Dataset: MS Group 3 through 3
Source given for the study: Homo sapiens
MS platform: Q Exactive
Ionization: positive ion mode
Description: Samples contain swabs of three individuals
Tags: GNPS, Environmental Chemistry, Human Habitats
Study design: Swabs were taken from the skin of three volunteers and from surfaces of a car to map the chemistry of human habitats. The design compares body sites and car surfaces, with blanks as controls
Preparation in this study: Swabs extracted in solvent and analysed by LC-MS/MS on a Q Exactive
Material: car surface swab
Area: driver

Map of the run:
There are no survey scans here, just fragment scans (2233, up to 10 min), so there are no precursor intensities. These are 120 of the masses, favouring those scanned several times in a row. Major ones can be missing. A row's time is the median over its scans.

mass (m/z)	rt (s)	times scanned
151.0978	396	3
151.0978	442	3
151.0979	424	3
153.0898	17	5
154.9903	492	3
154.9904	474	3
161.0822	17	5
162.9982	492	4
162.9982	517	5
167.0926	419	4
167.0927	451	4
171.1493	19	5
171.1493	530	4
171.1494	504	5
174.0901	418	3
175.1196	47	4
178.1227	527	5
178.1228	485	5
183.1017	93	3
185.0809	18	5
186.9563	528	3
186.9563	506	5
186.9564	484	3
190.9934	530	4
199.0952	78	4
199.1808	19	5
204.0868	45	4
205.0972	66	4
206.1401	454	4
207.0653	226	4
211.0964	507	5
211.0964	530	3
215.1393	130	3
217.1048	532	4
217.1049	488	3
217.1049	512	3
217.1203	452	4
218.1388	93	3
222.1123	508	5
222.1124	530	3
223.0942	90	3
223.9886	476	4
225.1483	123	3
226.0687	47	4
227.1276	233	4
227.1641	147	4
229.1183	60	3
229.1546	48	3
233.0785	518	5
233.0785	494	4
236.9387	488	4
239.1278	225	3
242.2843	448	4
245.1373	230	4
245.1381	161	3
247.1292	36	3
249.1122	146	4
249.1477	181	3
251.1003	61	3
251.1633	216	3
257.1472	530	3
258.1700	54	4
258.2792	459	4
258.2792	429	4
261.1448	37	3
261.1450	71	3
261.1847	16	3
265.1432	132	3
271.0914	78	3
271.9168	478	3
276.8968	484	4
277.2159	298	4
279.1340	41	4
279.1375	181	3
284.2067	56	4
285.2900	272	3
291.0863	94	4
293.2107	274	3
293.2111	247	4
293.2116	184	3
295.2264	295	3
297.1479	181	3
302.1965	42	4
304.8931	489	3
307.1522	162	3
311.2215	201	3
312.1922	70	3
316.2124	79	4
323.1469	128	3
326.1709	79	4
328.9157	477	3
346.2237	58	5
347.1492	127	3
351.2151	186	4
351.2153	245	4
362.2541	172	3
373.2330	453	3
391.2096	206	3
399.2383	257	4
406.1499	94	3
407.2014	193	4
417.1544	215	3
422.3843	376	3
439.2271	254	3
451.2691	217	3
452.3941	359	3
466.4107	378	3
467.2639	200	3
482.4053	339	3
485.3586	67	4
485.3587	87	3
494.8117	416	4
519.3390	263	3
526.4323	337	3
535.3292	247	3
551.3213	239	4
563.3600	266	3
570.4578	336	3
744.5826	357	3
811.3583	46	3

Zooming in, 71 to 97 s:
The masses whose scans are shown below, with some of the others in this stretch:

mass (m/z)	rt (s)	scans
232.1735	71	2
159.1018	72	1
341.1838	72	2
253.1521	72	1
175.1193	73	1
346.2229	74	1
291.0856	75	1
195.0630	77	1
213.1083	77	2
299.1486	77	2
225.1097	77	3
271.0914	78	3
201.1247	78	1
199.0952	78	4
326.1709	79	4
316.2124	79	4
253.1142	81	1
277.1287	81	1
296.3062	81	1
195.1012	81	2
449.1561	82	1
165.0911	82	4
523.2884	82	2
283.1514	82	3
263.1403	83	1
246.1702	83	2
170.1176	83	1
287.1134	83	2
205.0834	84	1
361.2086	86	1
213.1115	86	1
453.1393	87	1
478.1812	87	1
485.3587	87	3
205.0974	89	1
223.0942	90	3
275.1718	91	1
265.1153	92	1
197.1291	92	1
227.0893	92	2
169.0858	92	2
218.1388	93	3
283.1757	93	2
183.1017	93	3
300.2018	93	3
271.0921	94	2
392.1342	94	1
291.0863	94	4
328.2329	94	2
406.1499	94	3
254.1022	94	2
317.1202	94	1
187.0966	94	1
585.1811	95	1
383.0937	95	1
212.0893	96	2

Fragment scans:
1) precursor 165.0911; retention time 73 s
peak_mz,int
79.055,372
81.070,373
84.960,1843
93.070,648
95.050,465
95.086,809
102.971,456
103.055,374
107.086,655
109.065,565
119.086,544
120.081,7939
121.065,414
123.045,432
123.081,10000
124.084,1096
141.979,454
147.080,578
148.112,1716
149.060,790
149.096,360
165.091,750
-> Low-mass fragments fit 120.081 C8H10N+, 119.086 C9H11+, 109.065 C7H9O+, 107.086 C8H11+, 95.086 C7H11+, 93.070 C7H9+. Possible markers: 120.081 (phenylalanine immonium).

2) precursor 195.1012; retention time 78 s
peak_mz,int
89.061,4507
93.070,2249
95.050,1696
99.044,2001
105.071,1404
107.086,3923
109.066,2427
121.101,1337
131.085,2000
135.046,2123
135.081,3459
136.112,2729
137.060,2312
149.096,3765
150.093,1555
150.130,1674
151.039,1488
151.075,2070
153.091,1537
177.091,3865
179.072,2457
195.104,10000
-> Mass differences fit H2O to 177.091, CH2O2 to 149.096, C2H4O2 to 135.081, CH2O2 + H2O to 131.085. Low-mass fragments fit 135.081 C9H11O+, 131.085 C10H11+, 121.101 C9H13+, 107.086 C8H11+, 99.044 C5H7O2+, 95.050 C6H7O+, 93.070 C7H9+.

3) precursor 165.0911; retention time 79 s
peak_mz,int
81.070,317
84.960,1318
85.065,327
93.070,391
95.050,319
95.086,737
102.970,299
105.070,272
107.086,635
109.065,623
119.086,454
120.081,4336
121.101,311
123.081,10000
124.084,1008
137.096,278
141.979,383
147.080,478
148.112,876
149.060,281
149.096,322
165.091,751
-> Low-mass fragments fit 120.081 C8H10N+, 109.065 C7H9O+, 107.086 C8H11+, 95.086 C7H11+. Possible markers: 120.081 (phenylalanine immonium).

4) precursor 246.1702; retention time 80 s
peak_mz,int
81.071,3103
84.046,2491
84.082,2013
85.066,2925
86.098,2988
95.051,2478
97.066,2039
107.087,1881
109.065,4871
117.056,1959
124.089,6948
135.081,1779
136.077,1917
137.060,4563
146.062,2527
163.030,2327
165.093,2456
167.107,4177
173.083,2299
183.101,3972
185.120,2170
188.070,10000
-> Best ion formula, uncertain: C12H24NO4+.

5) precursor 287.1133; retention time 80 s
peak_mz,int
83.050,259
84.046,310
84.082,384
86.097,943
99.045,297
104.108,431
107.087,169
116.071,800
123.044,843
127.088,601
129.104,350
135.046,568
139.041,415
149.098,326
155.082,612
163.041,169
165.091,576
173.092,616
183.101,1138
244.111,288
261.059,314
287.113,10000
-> Low-mass fragments fit 155.082 C7H11N2O2+, 123.044 C7H7O2+, 116.071 C5H10NO2+, 86.097 C5H12N+. Possible markers: 86.097 (leucine or isoleucine immonium).

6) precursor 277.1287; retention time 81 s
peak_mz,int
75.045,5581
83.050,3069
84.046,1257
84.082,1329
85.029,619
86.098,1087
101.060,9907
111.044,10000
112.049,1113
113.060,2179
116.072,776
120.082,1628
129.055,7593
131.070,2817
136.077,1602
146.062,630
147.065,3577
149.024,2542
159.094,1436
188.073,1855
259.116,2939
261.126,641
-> Tentative formulas, best first: C13H17N4O3+ 0.09. Mass differences fit C6H10O4 to 131.070. Low-mass fragments fit 131.070 C6H11O3+, 129.055 C6H9O3+, 113.060 C6H9O2+, 111.044 C6H7O2+, 101.060 C5H9O2+, 83.050 C5H7O+, 75.045 C3H7O2+.

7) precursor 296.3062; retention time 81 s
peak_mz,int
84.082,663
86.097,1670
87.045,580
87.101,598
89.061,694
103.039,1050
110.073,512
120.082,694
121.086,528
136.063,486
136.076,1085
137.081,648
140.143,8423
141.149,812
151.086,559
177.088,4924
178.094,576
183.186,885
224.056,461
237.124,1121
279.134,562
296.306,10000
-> Low-mass fragments fit 140.143 C9H18N+, 86.097 C5H12N+. Possible markers: 86.097 (leucine or isoleucine immonium).

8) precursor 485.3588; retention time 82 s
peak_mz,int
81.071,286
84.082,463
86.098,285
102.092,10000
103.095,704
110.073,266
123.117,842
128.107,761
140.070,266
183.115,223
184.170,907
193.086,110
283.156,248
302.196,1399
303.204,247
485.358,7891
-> Likely CC1(C)CC(OC(=O)CCC(=O)OC2CC(C)(C)N(CCO)C(C)(C)C2)CC(C)(C)N1CCO (C26H48N2O6, [M+H]+).
Assigned peaks:
  485.358 = C26H49N2O6+ (precursor)
  302.196 = C15H28NO5+
  184.170 = C11H22NO+
  128.107 = C7H14NO+
  123.117 = C9H15+
  102.092 = C5H12NO+
Chance of each structure for C26H48N2O6 [M+H]+:
  CC1(C)CC(OC(=O)CCC(=O)OC2CC(C)(C)N(CCO)C(C)(C)C2)CC(C)(C)N1CCO: 0.72
  CCON1C(C)(C)CC(OC(=O)CCC(=O)OC2CC(C)(C)N(OCC)C(C)(C)C2)CC1(C)C: 0.04
  something else: 0.24

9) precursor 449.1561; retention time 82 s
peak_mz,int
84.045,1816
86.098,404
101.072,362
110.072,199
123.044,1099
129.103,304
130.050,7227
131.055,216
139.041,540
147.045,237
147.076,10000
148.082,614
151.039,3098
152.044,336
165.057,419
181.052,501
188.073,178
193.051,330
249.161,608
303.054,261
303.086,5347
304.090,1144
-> Likely formula C21H24N2O9 ([M+H]+, ion C21H25N2O9+).
Assigned peaks:
  303.086 = C16H15O6+
  249.161 = C14H21N2O2+
  151.039 = C8H7O3+
  147.076 = C5H11N2O3+
  130.050 = C5H8NO3+
  123.044 = C7H7O2+
  84.045 = C4H6NO+
Chance of each structure for C21H24N2O9 [M+H]+:
  NC(=O)CCC(NCc1c(O)cc(O)c2c1OC(c1ccc(O)c(O)c1)C(O)C2)C(=O)O (in silico): 0.15
  something else: 0.85

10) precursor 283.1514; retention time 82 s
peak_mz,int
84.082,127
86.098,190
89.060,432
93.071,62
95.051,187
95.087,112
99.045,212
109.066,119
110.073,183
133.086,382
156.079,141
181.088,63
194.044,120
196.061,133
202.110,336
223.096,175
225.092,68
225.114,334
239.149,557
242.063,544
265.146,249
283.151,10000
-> Low-mass fragments fit 133.086 C6H13O3+, 89.060 C4H9O2+. Possible markers: 133.086 (polyethylene glycol unit), 89.060 (polyethylene glycol unit).

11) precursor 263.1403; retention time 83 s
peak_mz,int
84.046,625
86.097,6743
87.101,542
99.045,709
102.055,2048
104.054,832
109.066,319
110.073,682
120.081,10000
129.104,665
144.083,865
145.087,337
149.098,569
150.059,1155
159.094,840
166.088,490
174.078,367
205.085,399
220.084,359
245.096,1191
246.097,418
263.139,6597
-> Low-mass fragments fit 120.081 C8H10N+, 102.055 C4H8NO2+, 86.097 C5H12N+. Possible markers: 120.081 (phenylalanine immonium), 86.097 (leucine or isoleucine immonium).

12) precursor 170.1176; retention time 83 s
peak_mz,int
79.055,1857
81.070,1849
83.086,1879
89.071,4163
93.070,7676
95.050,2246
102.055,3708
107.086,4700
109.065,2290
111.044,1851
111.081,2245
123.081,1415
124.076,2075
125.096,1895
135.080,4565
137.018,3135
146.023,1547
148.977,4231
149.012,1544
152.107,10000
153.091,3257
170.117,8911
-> Composition C9H16NO2+; not identified further.
Assigned peaks:
  170.117 = C9H16NO2+ (precursor)
  153.091 = C9H13O2+
  152.107 = C9H14NO+
  135.080 = C9H11O+
  124.076 = C7H10NO+
  111.081 = C7H11O+
  111.044 = C6H7O2+
  109.065 = C7H9O+
  107.086 = C8H11+
  102.055 = C4H8NO2+
  95.050 = C6H7O+
  93.070 = C7H9+
  83.086 = C6H11+
  81.070 = C6H9+
  79.055 = C6H7+

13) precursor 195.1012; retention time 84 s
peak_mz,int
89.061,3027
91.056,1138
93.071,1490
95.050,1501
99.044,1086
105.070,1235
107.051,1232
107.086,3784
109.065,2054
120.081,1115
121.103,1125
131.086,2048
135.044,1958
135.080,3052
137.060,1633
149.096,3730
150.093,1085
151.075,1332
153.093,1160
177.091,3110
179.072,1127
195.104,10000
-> Mass differences fit H2O to 177.091, CH2O2 to 149.096, C2H4O2 to 135.080, CH2O2 + H2O to 131.086. Low-mass fragments fit 131.086 C10H11+, 120.081 C8H10N+, 109.065 C7H9O+, 107.086 C8H11+, 105.070 C8H9+, 99.044 C5H7O2+, 95.050 C6H7O+. Possible markers: 120.081 (phenylalanine immonium).

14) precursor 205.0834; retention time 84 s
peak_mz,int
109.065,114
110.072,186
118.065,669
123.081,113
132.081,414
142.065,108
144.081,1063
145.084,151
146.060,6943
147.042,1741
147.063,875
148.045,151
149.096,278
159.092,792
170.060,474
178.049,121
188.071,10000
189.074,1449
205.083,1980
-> Best ion formula, uncertain: C10H14NaO3+. Some main peaks are unassigned, so the spectrum may be mixed.

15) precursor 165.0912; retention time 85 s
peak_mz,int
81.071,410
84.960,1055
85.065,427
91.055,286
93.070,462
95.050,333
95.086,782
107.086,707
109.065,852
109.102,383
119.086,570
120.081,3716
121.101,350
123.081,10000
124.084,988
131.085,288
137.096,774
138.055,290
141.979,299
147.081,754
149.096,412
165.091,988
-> Low-mass fragments fit 137.096 C9H13O+, 120.081 C8H10N+, 119.086 C9H11+, 109.065 C7H9O+, 107.086 C8H11+, 95.086 C7H11+. Possible markers: 120.081 (phenylalanine immonium).

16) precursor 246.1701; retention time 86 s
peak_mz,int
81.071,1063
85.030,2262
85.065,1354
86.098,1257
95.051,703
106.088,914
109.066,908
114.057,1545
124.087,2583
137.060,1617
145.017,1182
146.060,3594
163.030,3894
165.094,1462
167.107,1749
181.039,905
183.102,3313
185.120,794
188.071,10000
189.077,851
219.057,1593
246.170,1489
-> Best ion formula, uncertain: C12H24NO4+. Some main peaks are unassigned, so the spectrum may be mixed.

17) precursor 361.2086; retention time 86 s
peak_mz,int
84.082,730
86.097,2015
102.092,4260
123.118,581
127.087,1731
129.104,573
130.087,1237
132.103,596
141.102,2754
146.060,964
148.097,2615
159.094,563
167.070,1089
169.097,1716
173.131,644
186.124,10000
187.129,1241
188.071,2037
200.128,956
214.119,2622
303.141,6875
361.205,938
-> Low-mass fragments fit 169.097 C8H13N2O2+, 148.097 C6H14NO3+, 130.087 C6H12NO2+, 127.087 C6H11N2O+, 102.092 C5H12NO+, 86.097 C5H12N+. Possible markers: 86.097 (leucine or isoleucine immonium).

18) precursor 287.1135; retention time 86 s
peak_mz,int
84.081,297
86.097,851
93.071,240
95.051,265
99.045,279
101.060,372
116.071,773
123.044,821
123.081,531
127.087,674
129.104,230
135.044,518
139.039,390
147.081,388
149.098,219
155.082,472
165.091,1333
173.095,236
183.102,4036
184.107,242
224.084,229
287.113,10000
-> Tentative formulas, best first: C14H15N4O3+ 0.56. If right, neutral C14H14N4O3, [M+H]+. Under C14H15N4O3+: fragments: 165.091 C10H13O2+, 155.082 C7H11N2O2+, 147.081 C10H11O+, 139.039 C7H7O3+, 135.044 C8H7O2+, 127.087 C6H11N2O+, 123.044 C7H7O2+, 116.071 C5H10NO2+, 101.060 C5H9O2+, 84.081 C5H10N+.

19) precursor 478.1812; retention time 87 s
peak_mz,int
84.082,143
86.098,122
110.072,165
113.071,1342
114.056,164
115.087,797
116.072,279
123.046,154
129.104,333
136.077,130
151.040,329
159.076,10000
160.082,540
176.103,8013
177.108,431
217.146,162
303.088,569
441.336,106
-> Low-mass fragments fit 159.076 C6H11N2O3+, 115.087 C5H11N2O+, 113.071 C5H9N2O+.

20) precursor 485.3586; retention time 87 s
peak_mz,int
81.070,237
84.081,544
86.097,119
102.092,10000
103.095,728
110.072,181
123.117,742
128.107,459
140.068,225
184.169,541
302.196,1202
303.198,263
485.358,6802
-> Likely CC1(C)CC(OC(=O)CCC(=O)OC2CC(C)(C)N(CCO)C(C)(C)C2)CC(C)(C)N1CCO (C26H48N2O6, [M+H]+). Class: Piperidines.
Assigned peaks:
  485.358 = C26H49N2O6+ (precursor)
  302.196 = C15H28NO5+
  184.169 = C11H22NO+
  128.107 = C7H14NO+
  123.117 = C9H15+
  102.092 = C5H12NO+
  84.081 = C5H10N+ tetrahydropyridinium (piperidine type)
Chance of each structure for C26H48N2O6 [M+H]+:
  CC1(C)CC(OC(=O)CCC(=O)OC2CC(C)(C)N(CCO)C(C)(C)C2)CC(C)(C)N1CCO: 0.72
  CCON1C(C)(C)CC(OC(=O)CCC(=O)OC2CC(C)(C)N(OCC)C(C)(C)C2)CC1(C)C: 0.04
  something else: 0.24

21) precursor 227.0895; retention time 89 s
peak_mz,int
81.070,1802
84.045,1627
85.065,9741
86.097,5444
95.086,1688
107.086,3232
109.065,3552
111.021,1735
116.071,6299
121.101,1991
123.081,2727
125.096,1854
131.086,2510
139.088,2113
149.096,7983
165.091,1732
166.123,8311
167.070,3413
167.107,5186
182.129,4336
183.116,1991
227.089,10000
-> Low-mass fragments fit 116.071 C5H10NO2+, 95.086 C7H11+, 85.065 C5H9O+, 84.045 C4H6NO+, 81.070 C6H9+. Possible markers: 84.045 (glutamate or glutamine fragment).

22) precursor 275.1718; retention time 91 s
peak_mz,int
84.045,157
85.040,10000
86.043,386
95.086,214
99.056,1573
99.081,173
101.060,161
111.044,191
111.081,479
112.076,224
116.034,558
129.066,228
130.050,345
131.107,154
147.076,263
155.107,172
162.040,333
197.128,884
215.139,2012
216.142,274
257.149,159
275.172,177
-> Tentative formulas, best first: C11H23N4O4+ 0.27. Low-mass fragments fit 116.034 C4H6NO3+, 99.056 C4H7N2O+, 85.040 C3H5N2O+.

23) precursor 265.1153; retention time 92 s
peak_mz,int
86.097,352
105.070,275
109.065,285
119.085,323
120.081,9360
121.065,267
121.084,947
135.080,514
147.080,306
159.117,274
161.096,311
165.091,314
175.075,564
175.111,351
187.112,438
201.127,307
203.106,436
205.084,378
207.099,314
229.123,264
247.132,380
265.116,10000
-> Low-mass fragments fit 135.080 C9H11O+, 120.081 C8H10N+. Possible markers: 120.081 (phenylalanine immonium).

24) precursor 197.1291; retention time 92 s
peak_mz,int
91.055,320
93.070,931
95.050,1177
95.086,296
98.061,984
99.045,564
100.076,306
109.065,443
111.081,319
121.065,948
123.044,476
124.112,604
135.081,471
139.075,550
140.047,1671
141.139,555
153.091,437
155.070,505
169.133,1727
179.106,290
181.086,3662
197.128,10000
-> Best ion formula, uncertain: C10H17N2O2+.
Assigned peaks:
  197.128 = C10H17N2O2+ (precursor)
  169.133 = C9H17N2O+
  153.091 = C9H13O2+
  141.139 = C8H17N2+
  139.075 = C8H11O2+
  135.081 = C9H11O+
  124.112 = C8H14N+
  123.044 = C7H7O2+
  121.065 = C8H9O+
  111.081 = C7H11O+
  109.065 = C7H9O+
  100.076 = C5H10NO+
  99.045 = C5H7O2+
  98.061 = C5H8NO+
  95.086 = C7H11+
  95.050 = C6H7O+
  93.070 = C7H9+
  91.055 = C7H7+

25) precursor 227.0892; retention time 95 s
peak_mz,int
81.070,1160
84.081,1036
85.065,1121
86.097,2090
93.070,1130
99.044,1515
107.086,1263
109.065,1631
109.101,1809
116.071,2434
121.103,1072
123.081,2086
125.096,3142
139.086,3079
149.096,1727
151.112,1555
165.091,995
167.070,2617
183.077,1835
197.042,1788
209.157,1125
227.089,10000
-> Low-mass fragments fit 116.071 C5H10NO2+, 99.044 C5H7O2+, 85.065 C5H9O+, 84.081 C5H10N+, 81.070 C6H9+. Possible markers: 84.081 (lysine or pipecolate immonium).

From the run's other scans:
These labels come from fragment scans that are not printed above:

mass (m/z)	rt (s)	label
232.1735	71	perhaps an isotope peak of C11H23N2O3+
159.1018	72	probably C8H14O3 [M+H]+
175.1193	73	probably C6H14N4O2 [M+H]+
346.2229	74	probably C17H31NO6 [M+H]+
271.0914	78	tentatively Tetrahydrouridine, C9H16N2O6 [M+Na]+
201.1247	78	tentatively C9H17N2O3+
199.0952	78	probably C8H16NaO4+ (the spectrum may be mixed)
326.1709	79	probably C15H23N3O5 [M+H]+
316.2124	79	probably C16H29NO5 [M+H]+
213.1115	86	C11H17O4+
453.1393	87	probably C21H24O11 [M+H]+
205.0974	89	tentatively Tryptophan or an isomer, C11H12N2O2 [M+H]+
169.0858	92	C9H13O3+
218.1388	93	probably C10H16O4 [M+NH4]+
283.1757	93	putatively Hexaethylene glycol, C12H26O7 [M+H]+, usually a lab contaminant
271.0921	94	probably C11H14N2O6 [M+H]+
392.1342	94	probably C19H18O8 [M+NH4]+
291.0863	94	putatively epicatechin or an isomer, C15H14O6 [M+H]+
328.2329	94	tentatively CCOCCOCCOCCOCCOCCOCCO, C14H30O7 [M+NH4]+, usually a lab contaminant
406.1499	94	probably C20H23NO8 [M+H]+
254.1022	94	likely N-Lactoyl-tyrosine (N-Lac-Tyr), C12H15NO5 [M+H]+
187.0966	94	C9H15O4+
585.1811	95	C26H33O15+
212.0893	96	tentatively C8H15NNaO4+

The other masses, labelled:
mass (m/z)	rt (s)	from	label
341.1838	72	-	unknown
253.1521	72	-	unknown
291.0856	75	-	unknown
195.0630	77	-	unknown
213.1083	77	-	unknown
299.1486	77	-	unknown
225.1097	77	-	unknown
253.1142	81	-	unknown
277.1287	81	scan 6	unknown
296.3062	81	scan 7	unknown
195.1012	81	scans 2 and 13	unknown
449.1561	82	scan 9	probably C21H24N2O9 [M+H]+
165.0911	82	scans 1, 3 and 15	unknown
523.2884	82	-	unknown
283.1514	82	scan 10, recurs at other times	unknown (perhaps background, or a peak's tail)
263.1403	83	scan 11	unknown
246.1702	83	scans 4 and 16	tentatively C12H24NO4+
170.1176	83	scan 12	C9H16NO2+
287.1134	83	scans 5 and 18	unknown
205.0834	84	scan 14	tentatively C10H14NaO3+ (the spectrum may be mixed)
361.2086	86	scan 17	unknown
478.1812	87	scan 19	unknown
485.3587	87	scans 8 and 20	likely CC1(C)CC(OC(=O)CCC(=O)OC2CC(C)(C)N(CCO)C(C)(C)C2)CC(C)(C)N1CCO, C26H48N2O6 [M+H]+, usually a lab contaminant
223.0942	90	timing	probably [M+Na]+ of the molecule that gives 218.1388 (C10H16O4)
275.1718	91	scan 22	unknown
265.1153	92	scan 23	unknown
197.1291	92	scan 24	tentatively C10H17N2O2+
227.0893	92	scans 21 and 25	unknown
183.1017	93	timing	probably [M+H-H2O]+ of the molecule that gives 218.1388 (C10H16O4)
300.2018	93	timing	probably [M+NH4]+ of the molecule that gives 283.1757 (putatively Hexaethylene glycol), usually a lab contaminant
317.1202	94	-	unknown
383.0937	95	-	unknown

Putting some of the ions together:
- At 93 s, 3 masses probably come from one molecule, C10H16O4: 218.1388 [M+NH4]+, 223.0942 [M+Na]+ and 183.1017 [M+H-H2O]+.
- At 93 s, 2 masses probably come from one molecule, putatively Hexaethylene glycol (C12H26O7), usually a lab contaminant: 283.1757 [M+H]+ and 300.2018 [M+NH4]+.